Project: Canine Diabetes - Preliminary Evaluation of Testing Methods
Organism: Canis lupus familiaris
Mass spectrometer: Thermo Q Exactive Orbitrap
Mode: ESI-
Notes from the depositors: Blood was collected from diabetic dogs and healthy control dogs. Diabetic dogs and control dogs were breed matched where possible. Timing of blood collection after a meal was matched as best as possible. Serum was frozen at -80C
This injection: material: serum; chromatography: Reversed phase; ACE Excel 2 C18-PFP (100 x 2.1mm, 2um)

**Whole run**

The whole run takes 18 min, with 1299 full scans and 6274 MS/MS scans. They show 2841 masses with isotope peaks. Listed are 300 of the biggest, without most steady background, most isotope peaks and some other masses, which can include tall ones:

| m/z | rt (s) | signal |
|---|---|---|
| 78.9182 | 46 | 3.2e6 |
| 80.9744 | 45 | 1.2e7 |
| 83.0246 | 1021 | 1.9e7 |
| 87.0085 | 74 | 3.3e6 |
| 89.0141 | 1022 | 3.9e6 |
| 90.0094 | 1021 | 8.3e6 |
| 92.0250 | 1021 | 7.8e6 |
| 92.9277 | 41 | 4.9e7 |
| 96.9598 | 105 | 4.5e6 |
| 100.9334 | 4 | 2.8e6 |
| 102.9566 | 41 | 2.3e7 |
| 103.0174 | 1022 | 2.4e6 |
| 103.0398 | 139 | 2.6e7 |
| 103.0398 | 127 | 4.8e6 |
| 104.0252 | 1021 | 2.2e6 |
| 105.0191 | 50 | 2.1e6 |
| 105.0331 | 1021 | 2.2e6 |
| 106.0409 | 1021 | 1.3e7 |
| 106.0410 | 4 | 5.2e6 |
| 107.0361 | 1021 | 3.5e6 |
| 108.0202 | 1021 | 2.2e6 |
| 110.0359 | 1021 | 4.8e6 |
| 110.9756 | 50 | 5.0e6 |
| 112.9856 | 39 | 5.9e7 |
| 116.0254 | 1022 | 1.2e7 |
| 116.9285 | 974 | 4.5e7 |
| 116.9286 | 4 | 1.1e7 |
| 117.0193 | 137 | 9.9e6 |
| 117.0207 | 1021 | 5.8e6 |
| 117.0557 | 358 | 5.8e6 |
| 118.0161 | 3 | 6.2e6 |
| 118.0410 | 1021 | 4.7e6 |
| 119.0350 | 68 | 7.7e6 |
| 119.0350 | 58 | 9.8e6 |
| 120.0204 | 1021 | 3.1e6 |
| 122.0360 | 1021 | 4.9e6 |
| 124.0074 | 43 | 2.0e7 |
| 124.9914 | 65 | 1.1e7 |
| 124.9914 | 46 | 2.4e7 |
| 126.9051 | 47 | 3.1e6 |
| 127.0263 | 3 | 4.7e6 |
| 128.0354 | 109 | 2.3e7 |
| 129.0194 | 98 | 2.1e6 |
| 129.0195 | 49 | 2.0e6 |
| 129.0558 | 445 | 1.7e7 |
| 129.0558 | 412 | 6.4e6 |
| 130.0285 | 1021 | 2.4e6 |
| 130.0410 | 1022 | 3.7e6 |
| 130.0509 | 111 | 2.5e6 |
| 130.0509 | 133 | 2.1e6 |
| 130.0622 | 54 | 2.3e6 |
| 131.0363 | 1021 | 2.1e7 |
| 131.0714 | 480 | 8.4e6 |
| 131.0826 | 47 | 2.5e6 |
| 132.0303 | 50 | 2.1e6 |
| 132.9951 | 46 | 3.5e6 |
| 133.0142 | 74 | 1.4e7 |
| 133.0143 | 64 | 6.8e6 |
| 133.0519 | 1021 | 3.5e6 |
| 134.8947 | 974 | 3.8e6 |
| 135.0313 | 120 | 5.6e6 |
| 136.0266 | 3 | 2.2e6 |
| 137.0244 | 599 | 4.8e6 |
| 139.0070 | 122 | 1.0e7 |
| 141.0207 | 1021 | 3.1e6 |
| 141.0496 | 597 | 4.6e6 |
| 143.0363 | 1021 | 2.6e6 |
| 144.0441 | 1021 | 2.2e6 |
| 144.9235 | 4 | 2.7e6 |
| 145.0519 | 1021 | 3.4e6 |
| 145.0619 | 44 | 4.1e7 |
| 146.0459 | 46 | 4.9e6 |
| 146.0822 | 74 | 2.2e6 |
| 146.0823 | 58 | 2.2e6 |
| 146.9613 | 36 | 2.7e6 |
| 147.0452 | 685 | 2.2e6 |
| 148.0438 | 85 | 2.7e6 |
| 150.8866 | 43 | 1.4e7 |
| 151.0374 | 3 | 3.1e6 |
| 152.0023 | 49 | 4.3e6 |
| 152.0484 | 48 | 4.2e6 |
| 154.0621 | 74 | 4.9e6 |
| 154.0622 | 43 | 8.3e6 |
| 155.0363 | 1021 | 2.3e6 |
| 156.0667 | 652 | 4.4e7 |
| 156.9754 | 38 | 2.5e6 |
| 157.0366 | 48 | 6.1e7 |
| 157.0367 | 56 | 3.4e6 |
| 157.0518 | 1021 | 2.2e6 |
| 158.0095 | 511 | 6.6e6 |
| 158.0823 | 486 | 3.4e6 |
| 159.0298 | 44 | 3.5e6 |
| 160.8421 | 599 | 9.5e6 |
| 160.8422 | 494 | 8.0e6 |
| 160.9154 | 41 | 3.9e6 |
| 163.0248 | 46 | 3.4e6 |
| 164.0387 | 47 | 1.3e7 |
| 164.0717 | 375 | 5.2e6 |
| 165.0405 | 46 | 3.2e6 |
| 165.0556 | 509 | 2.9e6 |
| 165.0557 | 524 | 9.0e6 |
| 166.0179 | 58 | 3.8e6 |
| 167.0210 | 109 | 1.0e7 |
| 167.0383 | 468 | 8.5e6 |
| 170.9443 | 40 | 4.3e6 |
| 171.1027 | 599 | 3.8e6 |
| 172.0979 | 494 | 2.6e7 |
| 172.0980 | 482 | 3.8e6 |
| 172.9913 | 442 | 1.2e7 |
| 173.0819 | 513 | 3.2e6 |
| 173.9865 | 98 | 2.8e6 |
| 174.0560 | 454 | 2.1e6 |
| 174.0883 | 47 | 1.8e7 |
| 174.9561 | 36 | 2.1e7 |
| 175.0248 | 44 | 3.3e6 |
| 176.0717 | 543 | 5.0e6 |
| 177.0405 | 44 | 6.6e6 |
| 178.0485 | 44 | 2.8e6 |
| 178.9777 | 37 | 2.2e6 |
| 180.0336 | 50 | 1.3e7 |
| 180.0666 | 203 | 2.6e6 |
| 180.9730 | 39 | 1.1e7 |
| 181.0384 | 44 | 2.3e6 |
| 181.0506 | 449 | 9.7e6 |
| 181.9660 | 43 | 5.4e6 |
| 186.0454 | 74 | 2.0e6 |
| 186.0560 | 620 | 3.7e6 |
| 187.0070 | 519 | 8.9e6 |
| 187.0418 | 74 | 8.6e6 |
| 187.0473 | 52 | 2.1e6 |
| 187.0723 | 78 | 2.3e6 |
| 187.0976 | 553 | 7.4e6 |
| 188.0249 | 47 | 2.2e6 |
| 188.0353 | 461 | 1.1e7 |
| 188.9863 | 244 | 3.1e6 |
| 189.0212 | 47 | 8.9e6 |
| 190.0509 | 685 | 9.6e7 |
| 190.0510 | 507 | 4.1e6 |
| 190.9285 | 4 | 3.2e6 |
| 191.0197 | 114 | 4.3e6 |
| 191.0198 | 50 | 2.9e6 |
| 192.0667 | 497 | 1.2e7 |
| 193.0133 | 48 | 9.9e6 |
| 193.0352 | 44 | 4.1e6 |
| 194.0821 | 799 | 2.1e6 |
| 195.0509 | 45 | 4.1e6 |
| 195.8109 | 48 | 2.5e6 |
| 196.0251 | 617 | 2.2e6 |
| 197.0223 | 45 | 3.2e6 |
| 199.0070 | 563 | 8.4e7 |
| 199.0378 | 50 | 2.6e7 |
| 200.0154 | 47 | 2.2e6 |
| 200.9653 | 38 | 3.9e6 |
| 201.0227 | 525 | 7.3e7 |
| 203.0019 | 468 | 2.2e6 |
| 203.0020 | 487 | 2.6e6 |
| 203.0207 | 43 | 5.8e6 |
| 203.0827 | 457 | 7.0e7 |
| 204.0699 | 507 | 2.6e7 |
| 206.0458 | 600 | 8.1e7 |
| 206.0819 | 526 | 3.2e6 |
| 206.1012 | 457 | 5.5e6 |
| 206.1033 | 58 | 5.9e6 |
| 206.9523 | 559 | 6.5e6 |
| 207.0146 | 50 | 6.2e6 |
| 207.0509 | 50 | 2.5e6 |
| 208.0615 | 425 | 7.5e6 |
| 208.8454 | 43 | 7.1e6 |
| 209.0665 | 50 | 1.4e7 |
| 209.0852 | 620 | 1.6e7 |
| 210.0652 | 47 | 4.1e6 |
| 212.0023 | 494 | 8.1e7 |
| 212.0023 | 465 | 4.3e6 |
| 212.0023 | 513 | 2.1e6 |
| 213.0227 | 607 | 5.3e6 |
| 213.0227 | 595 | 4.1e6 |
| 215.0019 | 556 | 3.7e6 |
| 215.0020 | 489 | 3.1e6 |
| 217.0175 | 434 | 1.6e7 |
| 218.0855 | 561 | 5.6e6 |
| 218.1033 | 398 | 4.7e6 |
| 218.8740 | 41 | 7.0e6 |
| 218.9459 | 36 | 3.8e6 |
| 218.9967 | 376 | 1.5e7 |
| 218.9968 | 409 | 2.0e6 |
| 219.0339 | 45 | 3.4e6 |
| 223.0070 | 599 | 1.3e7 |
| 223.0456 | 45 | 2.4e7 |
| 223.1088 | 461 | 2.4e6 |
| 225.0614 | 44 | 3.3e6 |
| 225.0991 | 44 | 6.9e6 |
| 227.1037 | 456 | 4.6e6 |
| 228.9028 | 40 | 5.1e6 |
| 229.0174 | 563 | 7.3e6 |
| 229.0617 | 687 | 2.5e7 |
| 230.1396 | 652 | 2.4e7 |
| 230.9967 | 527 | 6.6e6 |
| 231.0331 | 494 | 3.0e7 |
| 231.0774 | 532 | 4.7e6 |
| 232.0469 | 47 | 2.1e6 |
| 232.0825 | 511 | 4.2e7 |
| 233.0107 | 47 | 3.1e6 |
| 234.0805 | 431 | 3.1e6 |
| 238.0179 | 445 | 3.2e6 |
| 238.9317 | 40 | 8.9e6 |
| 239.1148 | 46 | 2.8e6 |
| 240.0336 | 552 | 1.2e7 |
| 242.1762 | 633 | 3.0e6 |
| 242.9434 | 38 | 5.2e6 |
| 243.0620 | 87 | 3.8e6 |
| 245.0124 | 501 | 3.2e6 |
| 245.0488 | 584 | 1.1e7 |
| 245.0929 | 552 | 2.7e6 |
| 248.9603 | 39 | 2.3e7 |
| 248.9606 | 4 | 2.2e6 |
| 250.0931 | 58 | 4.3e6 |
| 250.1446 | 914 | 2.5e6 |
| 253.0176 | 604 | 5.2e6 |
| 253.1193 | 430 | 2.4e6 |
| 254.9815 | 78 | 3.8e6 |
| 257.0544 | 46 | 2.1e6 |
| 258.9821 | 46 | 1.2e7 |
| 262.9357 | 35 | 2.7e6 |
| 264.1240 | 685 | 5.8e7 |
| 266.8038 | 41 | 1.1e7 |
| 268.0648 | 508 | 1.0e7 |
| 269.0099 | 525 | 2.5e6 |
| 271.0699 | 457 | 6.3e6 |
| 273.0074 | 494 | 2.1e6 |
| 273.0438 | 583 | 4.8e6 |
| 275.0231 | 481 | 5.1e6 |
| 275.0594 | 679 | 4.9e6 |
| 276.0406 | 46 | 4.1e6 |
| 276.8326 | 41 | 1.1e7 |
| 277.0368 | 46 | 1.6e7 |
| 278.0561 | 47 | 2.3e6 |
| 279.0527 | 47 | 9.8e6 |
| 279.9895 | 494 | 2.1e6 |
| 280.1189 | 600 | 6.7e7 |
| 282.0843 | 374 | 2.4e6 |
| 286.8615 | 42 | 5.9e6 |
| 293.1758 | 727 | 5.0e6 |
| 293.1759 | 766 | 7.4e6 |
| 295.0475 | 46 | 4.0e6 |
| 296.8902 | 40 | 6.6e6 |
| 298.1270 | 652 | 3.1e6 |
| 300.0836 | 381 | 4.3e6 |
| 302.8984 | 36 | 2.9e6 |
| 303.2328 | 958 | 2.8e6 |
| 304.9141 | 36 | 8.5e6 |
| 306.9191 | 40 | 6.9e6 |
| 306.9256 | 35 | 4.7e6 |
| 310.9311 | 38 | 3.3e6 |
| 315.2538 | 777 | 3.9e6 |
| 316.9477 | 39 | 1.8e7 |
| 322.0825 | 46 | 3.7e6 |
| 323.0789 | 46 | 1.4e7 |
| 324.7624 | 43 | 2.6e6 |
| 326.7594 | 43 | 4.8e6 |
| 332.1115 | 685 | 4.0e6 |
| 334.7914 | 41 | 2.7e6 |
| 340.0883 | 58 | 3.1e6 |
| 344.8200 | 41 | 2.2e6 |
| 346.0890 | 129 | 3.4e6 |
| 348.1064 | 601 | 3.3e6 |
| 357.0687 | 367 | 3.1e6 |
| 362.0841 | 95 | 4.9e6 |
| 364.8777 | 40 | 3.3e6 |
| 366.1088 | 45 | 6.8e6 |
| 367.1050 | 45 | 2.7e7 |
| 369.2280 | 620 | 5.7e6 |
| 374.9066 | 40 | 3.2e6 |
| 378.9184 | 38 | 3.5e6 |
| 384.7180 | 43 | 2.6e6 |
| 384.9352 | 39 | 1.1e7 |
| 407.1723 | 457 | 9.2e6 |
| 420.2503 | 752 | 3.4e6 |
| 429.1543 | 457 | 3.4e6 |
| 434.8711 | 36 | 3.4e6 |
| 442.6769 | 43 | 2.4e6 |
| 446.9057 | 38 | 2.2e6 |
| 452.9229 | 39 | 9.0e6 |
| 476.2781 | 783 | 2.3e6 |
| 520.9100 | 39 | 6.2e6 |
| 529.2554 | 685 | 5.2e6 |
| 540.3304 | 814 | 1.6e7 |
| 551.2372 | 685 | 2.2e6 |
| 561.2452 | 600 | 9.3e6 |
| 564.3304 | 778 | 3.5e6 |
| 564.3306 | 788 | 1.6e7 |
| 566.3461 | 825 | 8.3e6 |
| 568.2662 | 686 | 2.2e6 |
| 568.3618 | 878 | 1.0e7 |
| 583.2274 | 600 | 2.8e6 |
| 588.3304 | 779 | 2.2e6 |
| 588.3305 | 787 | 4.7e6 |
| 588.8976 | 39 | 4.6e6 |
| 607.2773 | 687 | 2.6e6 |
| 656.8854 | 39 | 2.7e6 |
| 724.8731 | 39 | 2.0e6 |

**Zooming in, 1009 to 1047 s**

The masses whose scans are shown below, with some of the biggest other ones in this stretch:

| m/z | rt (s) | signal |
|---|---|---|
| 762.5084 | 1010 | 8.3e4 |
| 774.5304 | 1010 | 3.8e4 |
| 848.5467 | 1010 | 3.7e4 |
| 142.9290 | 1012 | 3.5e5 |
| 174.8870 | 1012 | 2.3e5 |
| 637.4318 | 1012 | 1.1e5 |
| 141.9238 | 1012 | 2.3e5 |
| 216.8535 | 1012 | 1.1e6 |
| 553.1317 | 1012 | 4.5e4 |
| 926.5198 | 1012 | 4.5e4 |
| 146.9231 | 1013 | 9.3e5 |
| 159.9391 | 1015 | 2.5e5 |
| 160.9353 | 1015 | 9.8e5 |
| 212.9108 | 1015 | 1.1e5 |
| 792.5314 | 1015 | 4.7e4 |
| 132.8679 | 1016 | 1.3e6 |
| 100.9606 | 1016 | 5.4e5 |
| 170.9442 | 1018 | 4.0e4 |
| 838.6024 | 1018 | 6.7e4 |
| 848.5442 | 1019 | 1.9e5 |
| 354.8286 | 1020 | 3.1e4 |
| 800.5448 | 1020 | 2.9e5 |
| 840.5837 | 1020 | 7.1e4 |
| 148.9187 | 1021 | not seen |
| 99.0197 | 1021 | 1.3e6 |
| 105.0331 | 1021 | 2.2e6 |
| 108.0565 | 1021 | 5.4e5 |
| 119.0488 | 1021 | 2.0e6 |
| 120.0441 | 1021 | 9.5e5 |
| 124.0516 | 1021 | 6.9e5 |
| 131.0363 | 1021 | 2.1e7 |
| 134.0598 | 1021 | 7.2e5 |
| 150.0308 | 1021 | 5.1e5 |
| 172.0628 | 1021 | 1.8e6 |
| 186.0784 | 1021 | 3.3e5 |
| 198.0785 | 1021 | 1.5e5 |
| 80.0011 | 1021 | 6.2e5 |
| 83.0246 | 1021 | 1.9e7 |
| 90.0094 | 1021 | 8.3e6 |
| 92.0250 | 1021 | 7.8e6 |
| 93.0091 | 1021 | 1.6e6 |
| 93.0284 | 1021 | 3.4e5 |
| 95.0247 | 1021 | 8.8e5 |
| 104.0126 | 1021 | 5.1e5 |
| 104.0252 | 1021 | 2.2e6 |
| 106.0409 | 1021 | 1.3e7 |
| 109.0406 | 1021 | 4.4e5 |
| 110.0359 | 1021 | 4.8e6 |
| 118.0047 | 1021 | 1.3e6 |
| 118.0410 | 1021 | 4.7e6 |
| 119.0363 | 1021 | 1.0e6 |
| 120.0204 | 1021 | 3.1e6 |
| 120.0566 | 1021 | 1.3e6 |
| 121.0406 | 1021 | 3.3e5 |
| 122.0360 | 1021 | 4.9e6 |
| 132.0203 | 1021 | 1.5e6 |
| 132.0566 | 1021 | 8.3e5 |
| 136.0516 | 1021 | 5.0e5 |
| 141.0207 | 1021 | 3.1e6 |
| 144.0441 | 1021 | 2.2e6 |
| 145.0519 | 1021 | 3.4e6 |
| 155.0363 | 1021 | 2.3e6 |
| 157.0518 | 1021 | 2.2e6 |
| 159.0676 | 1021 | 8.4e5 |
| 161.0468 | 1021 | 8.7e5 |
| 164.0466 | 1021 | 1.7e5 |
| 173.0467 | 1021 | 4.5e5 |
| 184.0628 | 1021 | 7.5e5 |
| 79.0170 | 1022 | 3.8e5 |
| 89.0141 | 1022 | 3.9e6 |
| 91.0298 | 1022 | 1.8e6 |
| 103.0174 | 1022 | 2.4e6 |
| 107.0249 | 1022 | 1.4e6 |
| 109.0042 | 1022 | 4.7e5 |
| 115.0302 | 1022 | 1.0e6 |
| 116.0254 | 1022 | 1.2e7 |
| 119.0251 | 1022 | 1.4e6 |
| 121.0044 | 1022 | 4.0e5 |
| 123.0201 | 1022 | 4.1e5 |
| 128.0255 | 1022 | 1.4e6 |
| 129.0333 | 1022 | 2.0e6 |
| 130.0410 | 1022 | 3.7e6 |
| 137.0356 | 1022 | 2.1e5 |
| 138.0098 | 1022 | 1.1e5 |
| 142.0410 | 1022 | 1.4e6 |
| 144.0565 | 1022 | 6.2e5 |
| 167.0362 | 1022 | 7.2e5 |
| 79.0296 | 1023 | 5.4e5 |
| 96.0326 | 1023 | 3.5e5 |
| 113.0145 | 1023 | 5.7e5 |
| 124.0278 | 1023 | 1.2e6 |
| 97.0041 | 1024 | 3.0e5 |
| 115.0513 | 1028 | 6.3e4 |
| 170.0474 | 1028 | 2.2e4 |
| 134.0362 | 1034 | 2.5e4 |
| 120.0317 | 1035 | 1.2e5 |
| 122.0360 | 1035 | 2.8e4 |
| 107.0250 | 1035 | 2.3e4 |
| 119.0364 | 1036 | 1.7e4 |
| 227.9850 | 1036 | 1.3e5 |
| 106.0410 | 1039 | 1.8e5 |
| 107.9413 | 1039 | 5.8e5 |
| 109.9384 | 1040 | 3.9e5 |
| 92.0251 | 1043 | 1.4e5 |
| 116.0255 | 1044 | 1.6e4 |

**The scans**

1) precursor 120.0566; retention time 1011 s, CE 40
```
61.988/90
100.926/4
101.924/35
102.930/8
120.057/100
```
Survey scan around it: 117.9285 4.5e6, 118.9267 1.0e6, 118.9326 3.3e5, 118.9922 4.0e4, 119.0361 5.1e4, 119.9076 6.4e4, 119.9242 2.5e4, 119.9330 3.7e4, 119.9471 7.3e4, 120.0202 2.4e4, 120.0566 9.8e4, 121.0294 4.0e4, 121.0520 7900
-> Reads as inorganic or metal-containing ion. The spectrum may be mixed.

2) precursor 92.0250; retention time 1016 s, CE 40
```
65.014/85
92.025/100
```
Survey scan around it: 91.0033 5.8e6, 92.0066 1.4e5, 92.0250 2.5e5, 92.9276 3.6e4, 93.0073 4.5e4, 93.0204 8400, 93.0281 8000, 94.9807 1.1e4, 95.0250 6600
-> Ion C4H2N3-, likely [M-H]- of C4H3N3; structure open. This scan alone may not settle the call.
Peak assignments:
92.025 = precursor
65.014 = C3HN2- (HCN lost)

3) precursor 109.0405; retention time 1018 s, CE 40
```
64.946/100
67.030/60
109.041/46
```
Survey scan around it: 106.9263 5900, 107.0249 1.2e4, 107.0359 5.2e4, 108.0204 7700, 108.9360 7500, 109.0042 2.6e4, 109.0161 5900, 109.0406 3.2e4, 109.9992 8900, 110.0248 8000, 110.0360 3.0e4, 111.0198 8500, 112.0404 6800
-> Tentative composition C5H5N2O-. This scan alone may not settle the call. The spectrum may be mixed.

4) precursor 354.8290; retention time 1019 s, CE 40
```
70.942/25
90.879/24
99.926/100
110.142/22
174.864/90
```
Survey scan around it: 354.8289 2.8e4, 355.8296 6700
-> Reads as inorganic or metal-containing ion.

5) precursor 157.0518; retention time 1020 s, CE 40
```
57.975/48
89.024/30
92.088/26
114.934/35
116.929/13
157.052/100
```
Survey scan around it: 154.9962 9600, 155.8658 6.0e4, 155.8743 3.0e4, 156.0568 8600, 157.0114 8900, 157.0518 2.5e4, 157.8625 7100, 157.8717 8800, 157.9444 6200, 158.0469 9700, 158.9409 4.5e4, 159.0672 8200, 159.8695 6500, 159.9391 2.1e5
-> Ion formula C8H5N4-; adduct and structure open. This scan alone may not settle the call. Some main peaks are unassigned, so the spectrum may be mixed.

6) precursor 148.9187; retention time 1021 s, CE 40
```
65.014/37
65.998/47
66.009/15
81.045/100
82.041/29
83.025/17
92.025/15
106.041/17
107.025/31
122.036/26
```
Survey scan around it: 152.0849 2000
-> Reads as inorganic or metal-containing ion. This scan alone may not settle the call.

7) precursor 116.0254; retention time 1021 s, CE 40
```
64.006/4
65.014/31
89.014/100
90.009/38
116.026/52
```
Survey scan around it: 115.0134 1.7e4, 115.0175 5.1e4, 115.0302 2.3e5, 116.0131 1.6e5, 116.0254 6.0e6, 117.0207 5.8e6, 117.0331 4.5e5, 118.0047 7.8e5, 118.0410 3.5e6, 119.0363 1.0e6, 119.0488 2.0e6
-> Ion C6H2N3-, likely [M-H]- of C6H3N3; structure open.
Peak assignments:
116.026 = precursor
90.009 = C4N3- (C2H2 lost)
Structure candidates for C6H3N3 [M-H]-, most likely first:
prop-1-ene-1,1,3-tricarbonitrile, N#CCC=C(C#N)C#N, p=12%
1H-pyrrole-3,4-dicarbonitrile, N#Cc1c[nH]cc1C#N, p=3%
1H-pyrrole-2,3-dicarbonitrile, N#Cc1cc[nH]c1C#N, p=3%
other, p=82%

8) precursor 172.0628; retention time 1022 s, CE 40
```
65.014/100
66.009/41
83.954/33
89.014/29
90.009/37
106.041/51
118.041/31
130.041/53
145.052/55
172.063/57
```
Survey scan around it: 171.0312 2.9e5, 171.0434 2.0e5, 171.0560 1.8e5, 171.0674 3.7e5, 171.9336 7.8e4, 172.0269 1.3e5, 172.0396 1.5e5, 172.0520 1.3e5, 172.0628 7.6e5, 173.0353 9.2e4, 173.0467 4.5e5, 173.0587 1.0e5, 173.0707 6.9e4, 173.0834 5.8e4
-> Losses from the precursor: HCN to 145.052. Formula: undetermined. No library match.

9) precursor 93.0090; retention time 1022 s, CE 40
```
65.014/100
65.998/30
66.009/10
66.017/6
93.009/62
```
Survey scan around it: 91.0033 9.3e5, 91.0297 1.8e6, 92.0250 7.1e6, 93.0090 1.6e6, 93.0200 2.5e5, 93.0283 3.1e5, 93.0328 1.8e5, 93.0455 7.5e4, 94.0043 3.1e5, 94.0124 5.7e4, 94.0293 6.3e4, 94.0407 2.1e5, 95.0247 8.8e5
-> Tentative composition C4HN2O-. This ion alone may not settle the call.
Peak assignments:
93.009 = precursor
65.998 = C3NO- (HCN lost)
65.014 = C3HN2- (CO lost)

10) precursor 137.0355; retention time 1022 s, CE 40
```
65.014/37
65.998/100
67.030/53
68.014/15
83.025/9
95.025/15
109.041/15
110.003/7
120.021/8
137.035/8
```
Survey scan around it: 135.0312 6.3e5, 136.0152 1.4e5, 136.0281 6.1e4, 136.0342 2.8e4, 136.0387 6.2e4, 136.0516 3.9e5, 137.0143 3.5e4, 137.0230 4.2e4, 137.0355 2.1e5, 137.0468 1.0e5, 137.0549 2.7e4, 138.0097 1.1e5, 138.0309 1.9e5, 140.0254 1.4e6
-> Ion formula C6H5N2O2-; adduct and structure open.
Peak assignments:
137.035 = precursor
109.041 = C5H5N2O- (CO lost)
95.025 = C4H3N2O- (C2H2O lost)
83.025 = C3H3N2O- (C3H2O lost)
68.014 = C3H2NO- (C3H3NO lost)
67.030 = C3H3N2- (C3H2O2 lost)
65.998 = C3NO- (C3H5NO lost)
65.014 = C3HN2- (C3H4O2 lost)

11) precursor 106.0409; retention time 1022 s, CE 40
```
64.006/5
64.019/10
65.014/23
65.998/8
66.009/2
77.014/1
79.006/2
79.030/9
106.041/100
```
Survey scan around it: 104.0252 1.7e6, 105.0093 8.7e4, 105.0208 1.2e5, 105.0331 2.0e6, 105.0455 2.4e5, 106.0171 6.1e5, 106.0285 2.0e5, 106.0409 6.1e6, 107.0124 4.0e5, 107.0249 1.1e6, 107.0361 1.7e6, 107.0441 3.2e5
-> Ion C5H4N3-, likely [M-H]- of C5H5N3; structure open.
Peak assignments:
106.041 = precursor
79.030 = C4H3N2- (HCN lost)
77.014 = C4HN2- (CH3N lost)
65.014 = C3HN2- (C2H3N lost)
64.019 = C4H2N- (CH2N2 lost)
64.006 = C3N2-•

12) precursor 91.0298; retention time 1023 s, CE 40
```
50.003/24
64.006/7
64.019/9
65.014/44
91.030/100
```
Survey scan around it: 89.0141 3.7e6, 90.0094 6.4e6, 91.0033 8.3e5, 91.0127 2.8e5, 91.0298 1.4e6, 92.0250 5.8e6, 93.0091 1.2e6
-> Tentative composition C5H3N2-.
Peak assignments:
91.030 = precursor
65.014 = C3HN2- (C2H2 lost)
64.019 = C4H2N- (HCN lost)
64.006 = C3N2-•
50.003 = C3N- (C2H3N lost)
Structure candidates for C5H4N2 [M-H]-, most likely first:
Pyrrole-2-carbonitrile, N#Cc1ccc[nH]1, p=10%
cyclopropane-1,1-dicarbonitrile, N#CC1(C#N)CC1, p=4%
2-ethylidenepropanedinitrile, CC=C(C#N)C#N, p=4%
other, p=82%

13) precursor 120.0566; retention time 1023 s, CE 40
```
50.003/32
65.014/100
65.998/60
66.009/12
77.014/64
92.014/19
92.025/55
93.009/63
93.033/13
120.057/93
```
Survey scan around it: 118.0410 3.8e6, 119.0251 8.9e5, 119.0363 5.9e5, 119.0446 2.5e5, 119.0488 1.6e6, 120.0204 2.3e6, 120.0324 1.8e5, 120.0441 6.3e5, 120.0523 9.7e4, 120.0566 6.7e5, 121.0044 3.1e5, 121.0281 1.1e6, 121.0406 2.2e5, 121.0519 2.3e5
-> Ion C6H6N3-, likely [M-H]- of C6H7N3; structure open. The spectrum may be mixed.
Peak assignments:
120.057 = precursor
93.033 = C4H3N3-•
92.025 = C4H2N3- (C2H4 lost)
77.014 = C4HN2- (C2H5N lost)
65.014 = C3HN2- (C3H5N lost)
50.003 = C3N- (C3H6N2 lost)

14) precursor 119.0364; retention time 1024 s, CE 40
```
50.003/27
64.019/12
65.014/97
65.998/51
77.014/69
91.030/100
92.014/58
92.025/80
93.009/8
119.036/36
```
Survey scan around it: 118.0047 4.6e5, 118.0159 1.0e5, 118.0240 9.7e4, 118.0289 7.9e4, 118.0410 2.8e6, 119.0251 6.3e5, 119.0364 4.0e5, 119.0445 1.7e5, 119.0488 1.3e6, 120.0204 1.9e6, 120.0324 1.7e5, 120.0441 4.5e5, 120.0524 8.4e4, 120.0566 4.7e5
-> Ion C5H3N4-, likely [M-H]- of C5H4N4; structure open. The spectrum may be mixed.
Peak assignments:
119.036 = precursor
92.025 = C4H2N3- (HCN lost)
77.014 = C4HN2- (CH2N2 lost)
65.014 = C3HN2- (C2H2N2 lost)
64.019 = C4H2N- (CHN3 lost)
50.003 = C3N- (C2H3N3 lost)

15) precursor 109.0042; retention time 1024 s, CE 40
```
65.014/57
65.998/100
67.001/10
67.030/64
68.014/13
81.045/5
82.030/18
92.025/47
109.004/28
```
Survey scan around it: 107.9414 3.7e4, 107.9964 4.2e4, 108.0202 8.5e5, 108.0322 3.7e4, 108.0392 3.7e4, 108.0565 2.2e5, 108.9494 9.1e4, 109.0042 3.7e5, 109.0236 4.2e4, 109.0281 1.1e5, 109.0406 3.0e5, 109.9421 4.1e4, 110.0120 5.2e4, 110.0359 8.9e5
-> Tentative composition C4HN2O2-. The spectrum may be mixed.
Peak assignments:
109.004 = precursor
65.998 = C3NO- (HNCO lost)
65.014 = C3HN2- (CO2 lost)

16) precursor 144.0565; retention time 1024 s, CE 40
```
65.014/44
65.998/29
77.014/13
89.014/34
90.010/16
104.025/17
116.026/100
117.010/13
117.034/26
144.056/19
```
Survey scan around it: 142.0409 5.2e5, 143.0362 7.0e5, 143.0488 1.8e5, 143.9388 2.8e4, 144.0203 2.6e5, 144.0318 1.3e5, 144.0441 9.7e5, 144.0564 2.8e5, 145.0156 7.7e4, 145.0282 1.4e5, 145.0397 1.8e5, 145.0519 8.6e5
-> Losses from the precursor: C2H4 to 116.026. Formula: undetermined. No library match. The spectrum may be mixed.

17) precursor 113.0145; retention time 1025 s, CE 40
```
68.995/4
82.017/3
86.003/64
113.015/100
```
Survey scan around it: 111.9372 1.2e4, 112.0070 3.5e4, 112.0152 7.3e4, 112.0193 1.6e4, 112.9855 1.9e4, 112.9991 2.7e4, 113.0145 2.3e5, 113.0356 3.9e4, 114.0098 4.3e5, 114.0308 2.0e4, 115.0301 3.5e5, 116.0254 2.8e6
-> Tentative composition C7HN2-.

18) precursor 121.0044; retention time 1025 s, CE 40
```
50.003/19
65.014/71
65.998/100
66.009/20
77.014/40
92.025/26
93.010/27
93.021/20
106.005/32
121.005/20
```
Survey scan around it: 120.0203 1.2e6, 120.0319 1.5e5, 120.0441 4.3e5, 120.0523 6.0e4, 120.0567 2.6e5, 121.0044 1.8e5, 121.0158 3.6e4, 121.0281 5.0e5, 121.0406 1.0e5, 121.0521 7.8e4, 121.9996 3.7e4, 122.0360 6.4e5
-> Ion C5HN2O2-, likely [M-H]- of C5H2N2O2; structure open. The spectrum may be mixed.
Peak assignments:
121.005 = precursor
93.010 = C4HN2O- (CO lost)
77.014 = C4HN2- (CO2 lost)
65.998 = C3NO- (C2HNO lost)
65.014 = C3HN2- (C2O2 lost)
50.003 = C3N- (C2HNO2 lost)

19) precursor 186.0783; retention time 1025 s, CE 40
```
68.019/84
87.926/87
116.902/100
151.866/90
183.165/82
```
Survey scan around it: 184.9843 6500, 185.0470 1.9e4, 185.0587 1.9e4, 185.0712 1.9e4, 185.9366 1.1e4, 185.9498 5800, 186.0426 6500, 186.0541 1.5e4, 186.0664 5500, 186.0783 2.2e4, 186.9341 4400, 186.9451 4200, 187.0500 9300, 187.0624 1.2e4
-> Ion formula C9H8N5-; adduct and structure open. This scan alone may not settle the call. Some main peaks are unassigned, so the spectrum may be mixed. The spectrum may be mixed.

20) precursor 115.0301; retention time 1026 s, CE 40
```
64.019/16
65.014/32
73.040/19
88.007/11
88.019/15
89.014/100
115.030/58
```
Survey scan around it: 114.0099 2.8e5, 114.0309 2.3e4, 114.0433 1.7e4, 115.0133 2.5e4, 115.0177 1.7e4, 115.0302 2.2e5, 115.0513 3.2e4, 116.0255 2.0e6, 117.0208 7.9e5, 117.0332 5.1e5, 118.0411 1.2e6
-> Ion C7H3N2-, likely [M-H]- of C7H4N2; structure open.
Peak assignments:
115.030 = precursor
65.014 = C3HN2- (C4H2 lost)

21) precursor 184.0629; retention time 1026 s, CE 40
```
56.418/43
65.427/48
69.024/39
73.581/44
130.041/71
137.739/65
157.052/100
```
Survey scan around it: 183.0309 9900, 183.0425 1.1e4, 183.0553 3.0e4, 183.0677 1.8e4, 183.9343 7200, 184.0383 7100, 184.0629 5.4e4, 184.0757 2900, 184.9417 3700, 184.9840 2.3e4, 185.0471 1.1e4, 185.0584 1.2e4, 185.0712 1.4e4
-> Ion C9H6N5-, likely [M-H]- of C9H7N5; structure open. Some main peaks are unassigned, so the spectrum may be mixed.

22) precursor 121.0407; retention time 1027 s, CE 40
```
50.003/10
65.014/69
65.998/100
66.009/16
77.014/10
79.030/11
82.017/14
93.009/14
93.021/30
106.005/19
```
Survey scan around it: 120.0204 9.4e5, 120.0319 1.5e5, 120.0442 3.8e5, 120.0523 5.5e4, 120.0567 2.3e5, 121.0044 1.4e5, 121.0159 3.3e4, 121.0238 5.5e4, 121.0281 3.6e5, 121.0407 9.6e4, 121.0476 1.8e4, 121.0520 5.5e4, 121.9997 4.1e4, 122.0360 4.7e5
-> Ion C6H5N2O-, likely [M-H]- of C6H6N2O; structure open. The spectrum may be mixed.
Peak assignments:
93.009 = C4HN2O- (C2H4 lost)
82.017 = C3H2N2O-•
79.030 = C4H3N2- (C2H2O lost)
77.014 = C4HN2- (C2H4O lost)
65.998 = C3NO- (C3H5N lost)
65.014 = C3HN2- (C3H4O lost)
50.003 = C3N- (C3H5NO lost)

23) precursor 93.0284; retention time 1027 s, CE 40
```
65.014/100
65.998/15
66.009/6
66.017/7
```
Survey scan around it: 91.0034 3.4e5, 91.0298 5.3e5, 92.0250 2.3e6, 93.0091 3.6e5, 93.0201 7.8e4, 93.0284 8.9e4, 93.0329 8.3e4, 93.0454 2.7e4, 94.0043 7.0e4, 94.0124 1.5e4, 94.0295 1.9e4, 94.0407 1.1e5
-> Tentative composition C4H2N3-. The selected precursor is its M+1 isotope peak. The spectrum may be mixed.

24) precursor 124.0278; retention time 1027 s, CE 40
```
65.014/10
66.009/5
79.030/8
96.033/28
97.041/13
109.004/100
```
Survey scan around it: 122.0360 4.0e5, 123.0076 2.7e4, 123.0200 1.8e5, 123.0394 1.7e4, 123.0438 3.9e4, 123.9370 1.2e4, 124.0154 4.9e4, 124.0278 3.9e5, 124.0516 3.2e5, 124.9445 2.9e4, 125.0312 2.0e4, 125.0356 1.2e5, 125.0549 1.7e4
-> Formula: undetermined. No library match. The spectrum may be mixed.

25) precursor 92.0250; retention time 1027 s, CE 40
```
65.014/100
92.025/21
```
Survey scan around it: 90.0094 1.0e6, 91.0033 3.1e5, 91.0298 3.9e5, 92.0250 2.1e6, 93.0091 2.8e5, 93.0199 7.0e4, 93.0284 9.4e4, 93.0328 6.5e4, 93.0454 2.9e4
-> Ion C4H2N3-, likely [M-H]- of C4H3N3; structure open.
Peak assignments:
92.025 = precursor
65.014 = C3HN2- (HCN lost)

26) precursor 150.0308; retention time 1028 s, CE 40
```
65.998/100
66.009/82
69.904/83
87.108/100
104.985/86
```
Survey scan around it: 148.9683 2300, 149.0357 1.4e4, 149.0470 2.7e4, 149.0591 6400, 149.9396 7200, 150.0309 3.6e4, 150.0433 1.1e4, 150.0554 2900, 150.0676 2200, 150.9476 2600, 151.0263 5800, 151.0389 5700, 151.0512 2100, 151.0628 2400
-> Tentative composition C6H4N3O2-. Some main peaks are unassigned, so the spectrum may be mixed.

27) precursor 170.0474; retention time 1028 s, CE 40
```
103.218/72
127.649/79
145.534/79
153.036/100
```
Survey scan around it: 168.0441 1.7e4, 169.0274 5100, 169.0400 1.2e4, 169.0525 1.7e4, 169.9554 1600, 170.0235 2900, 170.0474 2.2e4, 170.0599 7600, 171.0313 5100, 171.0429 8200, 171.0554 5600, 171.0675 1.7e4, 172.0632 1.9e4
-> Ion formula C8H4N5-; adduct and structure open. This scan alone may not settle the call. Some main peaks are unassigned, so the spectrum may be mixed.

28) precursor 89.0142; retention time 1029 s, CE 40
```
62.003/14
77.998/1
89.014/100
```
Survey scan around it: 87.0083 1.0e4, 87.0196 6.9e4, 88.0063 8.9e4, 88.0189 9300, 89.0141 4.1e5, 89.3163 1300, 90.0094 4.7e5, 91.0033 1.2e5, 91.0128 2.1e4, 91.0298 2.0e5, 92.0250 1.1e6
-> Comes out with scan 7, whose fragments include this mass, so it may be a piece formed before the scan. From this scan alone: Tentative composition C5HN2-. Possibly formed in the source.
Peak assignments:
89.014 = precursor
62.003 = C4N- (HCN lost)

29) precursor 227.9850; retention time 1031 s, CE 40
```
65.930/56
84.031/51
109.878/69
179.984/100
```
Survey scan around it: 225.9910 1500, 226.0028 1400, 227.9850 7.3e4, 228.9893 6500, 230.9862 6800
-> Reads as inorganic or metal-containing ion.

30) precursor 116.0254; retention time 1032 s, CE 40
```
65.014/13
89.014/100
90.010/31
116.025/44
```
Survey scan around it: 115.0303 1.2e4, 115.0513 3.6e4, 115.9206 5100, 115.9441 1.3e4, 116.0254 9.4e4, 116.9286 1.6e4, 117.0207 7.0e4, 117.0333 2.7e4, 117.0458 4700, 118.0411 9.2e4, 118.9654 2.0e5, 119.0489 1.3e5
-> Ion C6H2N3-, likely [M-H]- of C6H3N3; structure open.
Peak assignments:
116.025 = precursor
90.010 = C4N3- (C2H2 lost)
Structure candidates for C6H3N3 [M-H]-, most likely first:
prop-1-ene-1,1,3-tricarbonitrile, N#CCC=C(C#N)C#N, p=12%
1H-pyrrole-3,4-dicarbonitrile, N#Cc1c[nH]cc1C#N, p=3%
1H-pyrrole-2,3-dicarbonitrile, N#Cc1cc[nH]c1C#N, p=3%
other, p=82%

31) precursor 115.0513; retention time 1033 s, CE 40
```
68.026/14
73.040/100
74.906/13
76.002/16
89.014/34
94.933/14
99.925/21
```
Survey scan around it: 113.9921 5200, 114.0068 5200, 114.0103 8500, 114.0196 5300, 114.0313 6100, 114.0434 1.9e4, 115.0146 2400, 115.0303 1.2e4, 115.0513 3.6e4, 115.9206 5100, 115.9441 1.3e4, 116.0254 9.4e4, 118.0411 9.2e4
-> Ion C4H7N2O2-, likely [M-H]- of C4H8N2O2; structure open.

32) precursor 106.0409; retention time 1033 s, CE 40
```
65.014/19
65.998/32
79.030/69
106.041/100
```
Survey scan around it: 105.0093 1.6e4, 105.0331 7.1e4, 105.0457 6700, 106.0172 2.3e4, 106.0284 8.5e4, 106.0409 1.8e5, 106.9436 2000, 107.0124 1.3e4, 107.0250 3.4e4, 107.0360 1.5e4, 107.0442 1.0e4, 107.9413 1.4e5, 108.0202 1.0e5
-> Ion C5H4N3-, likely [M-H]- of C5H5N3; structure open.
Peak assignments:
106.041 = precursor
79.030 = C4H3N2- (HCN lost)
65.014 = C3HN2- (C2H3N lost)

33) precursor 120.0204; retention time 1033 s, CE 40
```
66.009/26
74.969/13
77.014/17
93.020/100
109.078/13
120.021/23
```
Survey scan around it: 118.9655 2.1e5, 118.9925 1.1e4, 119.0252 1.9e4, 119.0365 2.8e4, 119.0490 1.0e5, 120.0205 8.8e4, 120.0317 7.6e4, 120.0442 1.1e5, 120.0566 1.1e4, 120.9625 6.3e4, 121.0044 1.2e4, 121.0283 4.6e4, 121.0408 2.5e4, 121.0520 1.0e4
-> Ion formula C5H2N3O-; adduct and structure open. This scan alone may not settle the call. The spectrum may be mixed.

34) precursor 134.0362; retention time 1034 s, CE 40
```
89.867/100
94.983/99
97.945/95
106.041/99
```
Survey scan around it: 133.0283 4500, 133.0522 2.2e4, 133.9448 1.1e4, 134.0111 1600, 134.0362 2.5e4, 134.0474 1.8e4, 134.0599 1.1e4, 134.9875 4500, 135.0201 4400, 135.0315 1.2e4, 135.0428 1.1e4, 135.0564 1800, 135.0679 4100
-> Ion formula C6H4N3O-; adduct and structure open. This scan alone may not settle the call. Some main peaks are unassigned, so the spectrum may be mixed. The spectrum may be mixed.

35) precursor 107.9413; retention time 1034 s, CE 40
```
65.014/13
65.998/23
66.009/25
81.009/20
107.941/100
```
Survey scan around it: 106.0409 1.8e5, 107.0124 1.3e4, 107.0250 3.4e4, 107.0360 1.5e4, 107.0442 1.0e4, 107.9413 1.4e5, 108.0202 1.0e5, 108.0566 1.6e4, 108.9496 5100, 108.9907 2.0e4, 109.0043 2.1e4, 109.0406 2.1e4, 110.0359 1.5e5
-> Tentative composition C2Cl2N-. This scan alone may not settle the call.

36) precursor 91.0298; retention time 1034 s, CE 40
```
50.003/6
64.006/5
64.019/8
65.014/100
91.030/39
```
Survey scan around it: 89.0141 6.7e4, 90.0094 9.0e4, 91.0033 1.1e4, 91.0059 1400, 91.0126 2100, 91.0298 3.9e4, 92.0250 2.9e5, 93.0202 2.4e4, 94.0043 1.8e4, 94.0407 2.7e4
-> Tentative composition C5H3N2-.
Peak assignments:
91.030 = precursor
65.014 = C3HN2- (C2H2 lost)
64.019 = C4H2N- (HCN lost)
50.003 = C3N- (C2H3N lost)
Structure candidates for C5H4N2 [M-H]-, most likely first:
Pyrrole-2-carbonitrile, N#Cc1ccc[nH]1, p=10%
cyclopropane-1,1-dicarbonitrile, N#CC1(C#N)CC1, p=4%
2-ethylidenepropanedinitrile, CC=C(C#N)C#N, p=4%
other, p=82%

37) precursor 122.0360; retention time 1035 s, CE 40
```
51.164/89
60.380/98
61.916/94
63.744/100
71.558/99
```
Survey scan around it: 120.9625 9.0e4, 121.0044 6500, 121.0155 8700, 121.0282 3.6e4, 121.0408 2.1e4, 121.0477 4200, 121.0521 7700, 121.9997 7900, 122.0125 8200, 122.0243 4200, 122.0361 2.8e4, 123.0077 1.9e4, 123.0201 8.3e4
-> Ion formula C5H4N3O-; adduct and structure open. This scan alone may not settle the call. Some main peaks are unassigned, so the spectrum may be mixed.

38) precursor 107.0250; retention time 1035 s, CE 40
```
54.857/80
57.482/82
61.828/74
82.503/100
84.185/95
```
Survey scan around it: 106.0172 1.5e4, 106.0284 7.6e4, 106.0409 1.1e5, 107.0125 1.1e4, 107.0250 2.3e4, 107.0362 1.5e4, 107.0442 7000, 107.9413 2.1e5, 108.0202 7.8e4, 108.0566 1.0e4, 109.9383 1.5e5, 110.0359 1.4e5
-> Ion formula C5H3N2O-; adduct and structure open. This scan alone may not settle the call. Some main peaks are unassigned, so the spectrum may be mixed. The spectrum may be mixed.

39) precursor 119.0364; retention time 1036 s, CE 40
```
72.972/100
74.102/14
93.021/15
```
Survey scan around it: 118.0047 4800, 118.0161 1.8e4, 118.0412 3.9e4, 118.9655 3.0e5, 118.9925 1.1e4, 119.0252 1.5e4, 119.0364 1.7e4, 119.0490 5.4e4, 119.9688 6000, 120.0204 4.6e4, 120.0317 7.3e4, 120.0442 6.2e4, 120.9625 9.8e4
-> Tentative composition C5H3N4-. The spectrum may be mixed.

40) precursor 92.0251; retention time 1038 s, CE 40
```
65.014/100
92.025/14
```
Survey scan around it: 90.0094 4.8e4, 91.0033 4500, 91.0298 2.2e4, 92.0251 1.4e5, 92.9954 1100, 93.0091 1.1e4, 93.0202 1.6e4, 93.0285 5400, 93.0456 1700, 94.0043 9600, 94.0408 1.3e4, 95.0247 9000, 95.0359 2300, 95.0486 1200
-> Ion C4H2N3-, likely [M-H]- of C4H3N3; structure open. This scan alone may not settle the call.
Peak assignments:
92.025 = precursor
65.014 = C3HN2- (HCN lost)

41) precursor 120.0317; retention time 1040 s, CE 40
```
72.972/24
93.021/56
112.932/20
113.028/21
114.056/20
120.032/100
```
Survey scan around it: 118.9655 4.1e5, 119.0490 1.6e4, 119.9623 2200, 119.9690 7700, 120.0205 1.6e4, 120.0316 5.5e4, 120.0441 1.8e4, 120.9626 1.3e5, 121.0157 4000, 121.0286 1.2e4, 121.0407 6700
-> Ion C4H2N5-, likely [M-H]- of C4H3N5; structure open.

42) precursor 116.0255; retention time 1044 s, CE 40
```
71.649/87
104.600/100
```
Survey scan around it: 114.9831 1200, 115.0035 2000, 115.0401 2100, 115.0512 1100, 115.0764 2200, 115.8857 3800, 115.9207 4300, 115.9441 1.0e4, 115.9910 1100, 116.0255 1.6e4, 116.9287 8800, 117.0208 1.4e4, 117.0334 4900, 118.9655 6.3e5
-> Ion formula C6H2N3-; adduct and structure open. This scan alone may not settle the call. Some main peaks are unassigned, so the spectrum may be mixed. The spectrum may be mixed.

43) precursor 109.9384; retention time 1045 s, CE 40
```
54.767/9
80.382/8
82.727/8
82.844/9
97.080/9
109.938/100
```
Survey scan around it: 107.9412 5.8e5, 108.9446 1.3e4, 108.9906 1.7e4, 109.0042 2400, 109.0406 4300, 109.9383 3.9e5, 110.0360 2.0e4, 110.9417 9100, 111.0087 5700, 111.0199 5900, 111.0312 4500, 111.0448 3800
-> Tentative composition C2Cl2N-. The selected precursor is its M+2 isotope peak.

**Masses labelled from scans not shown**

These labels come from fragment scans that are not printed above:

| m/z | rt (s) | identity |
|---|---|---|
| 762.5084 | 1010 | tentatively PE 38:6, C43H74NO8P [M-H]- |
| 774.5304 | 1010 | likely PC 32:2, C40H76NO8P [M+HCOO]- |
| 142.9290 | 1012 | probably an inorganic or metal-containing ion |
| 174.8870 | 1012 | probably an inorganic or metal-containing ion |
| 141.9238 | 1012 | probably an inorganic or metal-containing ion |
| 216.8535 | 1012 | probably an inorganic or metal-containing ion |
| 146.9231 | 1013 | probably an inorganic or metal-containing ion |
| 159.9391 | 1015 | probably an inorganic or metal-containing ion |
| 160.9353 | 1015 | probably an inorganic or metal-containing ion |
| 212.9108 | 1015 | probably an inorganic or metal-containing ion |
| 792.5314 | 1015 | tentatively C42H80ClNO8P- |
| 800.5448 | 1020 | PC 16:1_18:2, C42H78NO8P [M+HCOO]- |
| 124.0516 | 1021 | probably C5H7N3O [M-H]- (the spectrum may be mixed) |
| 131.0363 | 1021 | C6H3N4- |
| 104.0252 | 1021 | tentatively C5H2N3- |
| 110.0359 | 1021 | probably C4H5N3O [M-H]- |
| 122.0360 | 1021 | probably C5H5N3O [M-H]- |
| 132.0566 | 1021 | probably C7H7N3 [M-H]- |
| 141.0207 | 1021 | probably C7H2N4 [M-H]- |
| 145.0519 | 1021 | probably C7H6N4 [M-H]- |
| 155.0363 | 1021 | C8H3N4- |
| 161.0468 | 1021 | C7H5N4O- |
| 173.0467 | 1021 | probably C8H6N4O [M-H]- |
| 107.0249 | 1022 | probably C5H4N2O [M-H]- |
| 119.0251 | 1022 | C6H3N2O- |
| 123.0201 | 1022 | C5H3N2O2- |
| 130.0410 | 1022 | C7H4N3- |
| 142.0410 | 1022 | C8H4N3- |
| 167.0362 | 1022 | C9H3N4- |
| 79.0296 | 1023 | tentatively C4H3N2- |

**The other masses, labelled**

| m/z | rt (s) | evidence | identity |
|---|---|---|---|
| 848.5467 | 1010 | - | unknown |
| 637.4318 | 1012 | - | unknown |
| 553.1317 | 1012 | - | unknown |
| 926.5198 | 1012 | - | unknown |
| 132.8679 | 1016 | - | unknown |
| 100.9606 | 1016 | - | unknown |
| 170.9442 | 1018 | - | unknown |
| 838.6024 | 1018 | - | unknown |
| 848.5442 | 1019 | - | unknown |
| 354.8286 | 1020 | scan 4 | probably an inorganic or metal-containing ion |
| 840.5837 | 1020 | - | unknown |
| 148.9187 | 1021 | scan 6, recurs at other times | probably an inorganic or metal-containing ion (not in the survey scan, so doubtful) (perhaps background, or a peak's tail) |
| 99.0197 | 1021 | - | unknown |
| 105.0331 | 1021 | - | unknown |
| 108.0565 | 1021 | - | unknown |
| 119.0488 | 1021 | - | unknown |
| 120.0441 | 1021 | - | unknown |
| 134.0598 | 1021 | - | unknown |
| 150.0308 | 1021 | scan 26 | tentatively C6H4N3O2- (the spectrum may be mixed) |
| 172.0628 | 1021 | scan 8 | unknown |
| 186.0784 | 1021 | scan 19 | probably C9H8N5- (the spectrum may be mixed) |
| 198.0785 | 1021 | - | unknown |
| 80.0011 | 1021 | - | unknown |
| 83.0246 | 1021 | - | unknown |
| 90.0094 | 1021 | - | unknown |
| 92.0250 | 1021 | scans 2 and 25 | probably C4H3N3 [M-H]- |
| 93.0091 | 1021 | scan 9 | tentatively C4HN2O- |
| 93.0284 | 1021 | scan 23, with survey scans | probably an isotope peak of 91.0298 |
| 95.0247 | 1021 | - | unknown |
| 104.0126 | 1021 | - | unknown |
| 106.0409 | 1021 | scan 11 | probably C5H5N3 [M-H]- |
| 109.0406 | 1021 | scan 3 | tentatively C5H5N2O- (the spectrum may be mixed) |
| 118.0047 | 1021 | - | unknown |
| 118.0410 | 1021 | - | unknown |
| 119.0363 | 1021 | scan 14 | probably C5H4N4 [M-H]- (the spectrum may be mixed) |
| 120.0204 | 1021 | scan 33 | probably C5H2N3O- (the spectrum may be mixed) |
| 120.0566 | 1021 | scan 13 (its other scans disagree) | probably C6H7N3 [M-H]- (the spectrum may be mixed) |
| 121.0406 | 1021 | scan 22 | probably C6H6N2O [M-H]- (the spectrum may be mixed) |
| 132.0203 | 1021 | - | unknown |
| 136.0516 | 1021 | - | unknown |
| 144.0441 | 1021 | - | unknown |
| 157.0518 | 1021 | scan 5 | probably C8H5N4- (the spectrum may be mixed) |
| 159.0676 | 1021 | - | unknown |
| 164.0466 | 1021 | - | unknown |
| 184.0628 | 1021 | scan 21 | probably C9H7N5 [M-H]- (the spectrum may be mixed) |
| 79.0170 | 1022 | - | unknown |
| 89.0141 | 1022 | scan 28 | tentatively C5HN2- |
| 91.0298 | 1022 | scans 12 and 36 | tentatively C5H3N2- |
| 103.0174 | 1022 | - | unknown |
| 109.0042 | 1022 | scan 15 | tentatively C4HN2O2- (the spectrum may be mixed) |
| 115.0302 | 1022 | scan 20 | probably C7H4N2 [M-H]- |
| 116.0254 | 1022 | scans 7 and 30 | probably C6H3N3 [M-H]- |
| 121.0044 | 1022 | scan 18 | probably C5H2N2O2 [M-H]- (the spectrum may be mixed) |
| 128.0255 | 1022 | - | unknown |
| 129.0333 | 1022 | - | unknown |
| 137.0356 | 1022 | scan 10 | C6H5N2O2- |
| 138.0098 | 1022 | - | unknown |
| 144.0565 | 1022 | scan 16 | unknown |
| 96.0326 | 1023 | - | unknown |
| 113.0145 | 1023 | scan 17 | tentatively C7HN2- |
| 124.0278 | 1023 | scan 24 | unknown |
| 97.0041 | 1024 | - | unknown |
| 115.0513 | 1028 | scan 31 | probably C4H8N2O2 [M-H]- |
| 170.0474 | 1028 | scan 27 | probably C8H4N5- (the spectrum may be mixed) |
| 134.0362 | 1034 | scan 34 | probably C6H4N3O- (the spectrum may be mixed) |
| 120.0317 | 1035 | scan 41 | probably C4H3N5 [M-H]- |
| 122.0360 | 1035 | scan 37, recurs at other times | probably C5H4N3O- (the spectrum may be mixed) (perhaps background, or a peak's tail) |
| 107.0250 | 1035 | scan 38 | probably C5H3N2O- (the spectrum may be mixed) |
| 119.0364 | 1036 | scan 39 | tentatively C5H3N4- (the spectrum may be mixed) |
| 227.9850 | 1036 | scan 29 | probably an inorganic or metal-containing ion |
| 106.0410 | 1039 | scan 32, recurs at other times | probably C5H5N3 [M-H]- (perhaps background, or a peak's tail) |
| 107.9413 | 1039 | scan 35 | tentatively C2Cl2N- |
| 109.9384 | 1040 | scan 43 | perhaps an isotope peak of C2Cl2N- |
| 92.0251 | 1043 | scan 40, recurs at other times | probably C4H3N3 [M-H]- (perhaps background, or a peak's tail) |
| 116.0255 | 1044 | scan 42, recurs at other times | probably C6H2N3- (the spectrum may be mixed) (perhaps background, or a peak's tail) |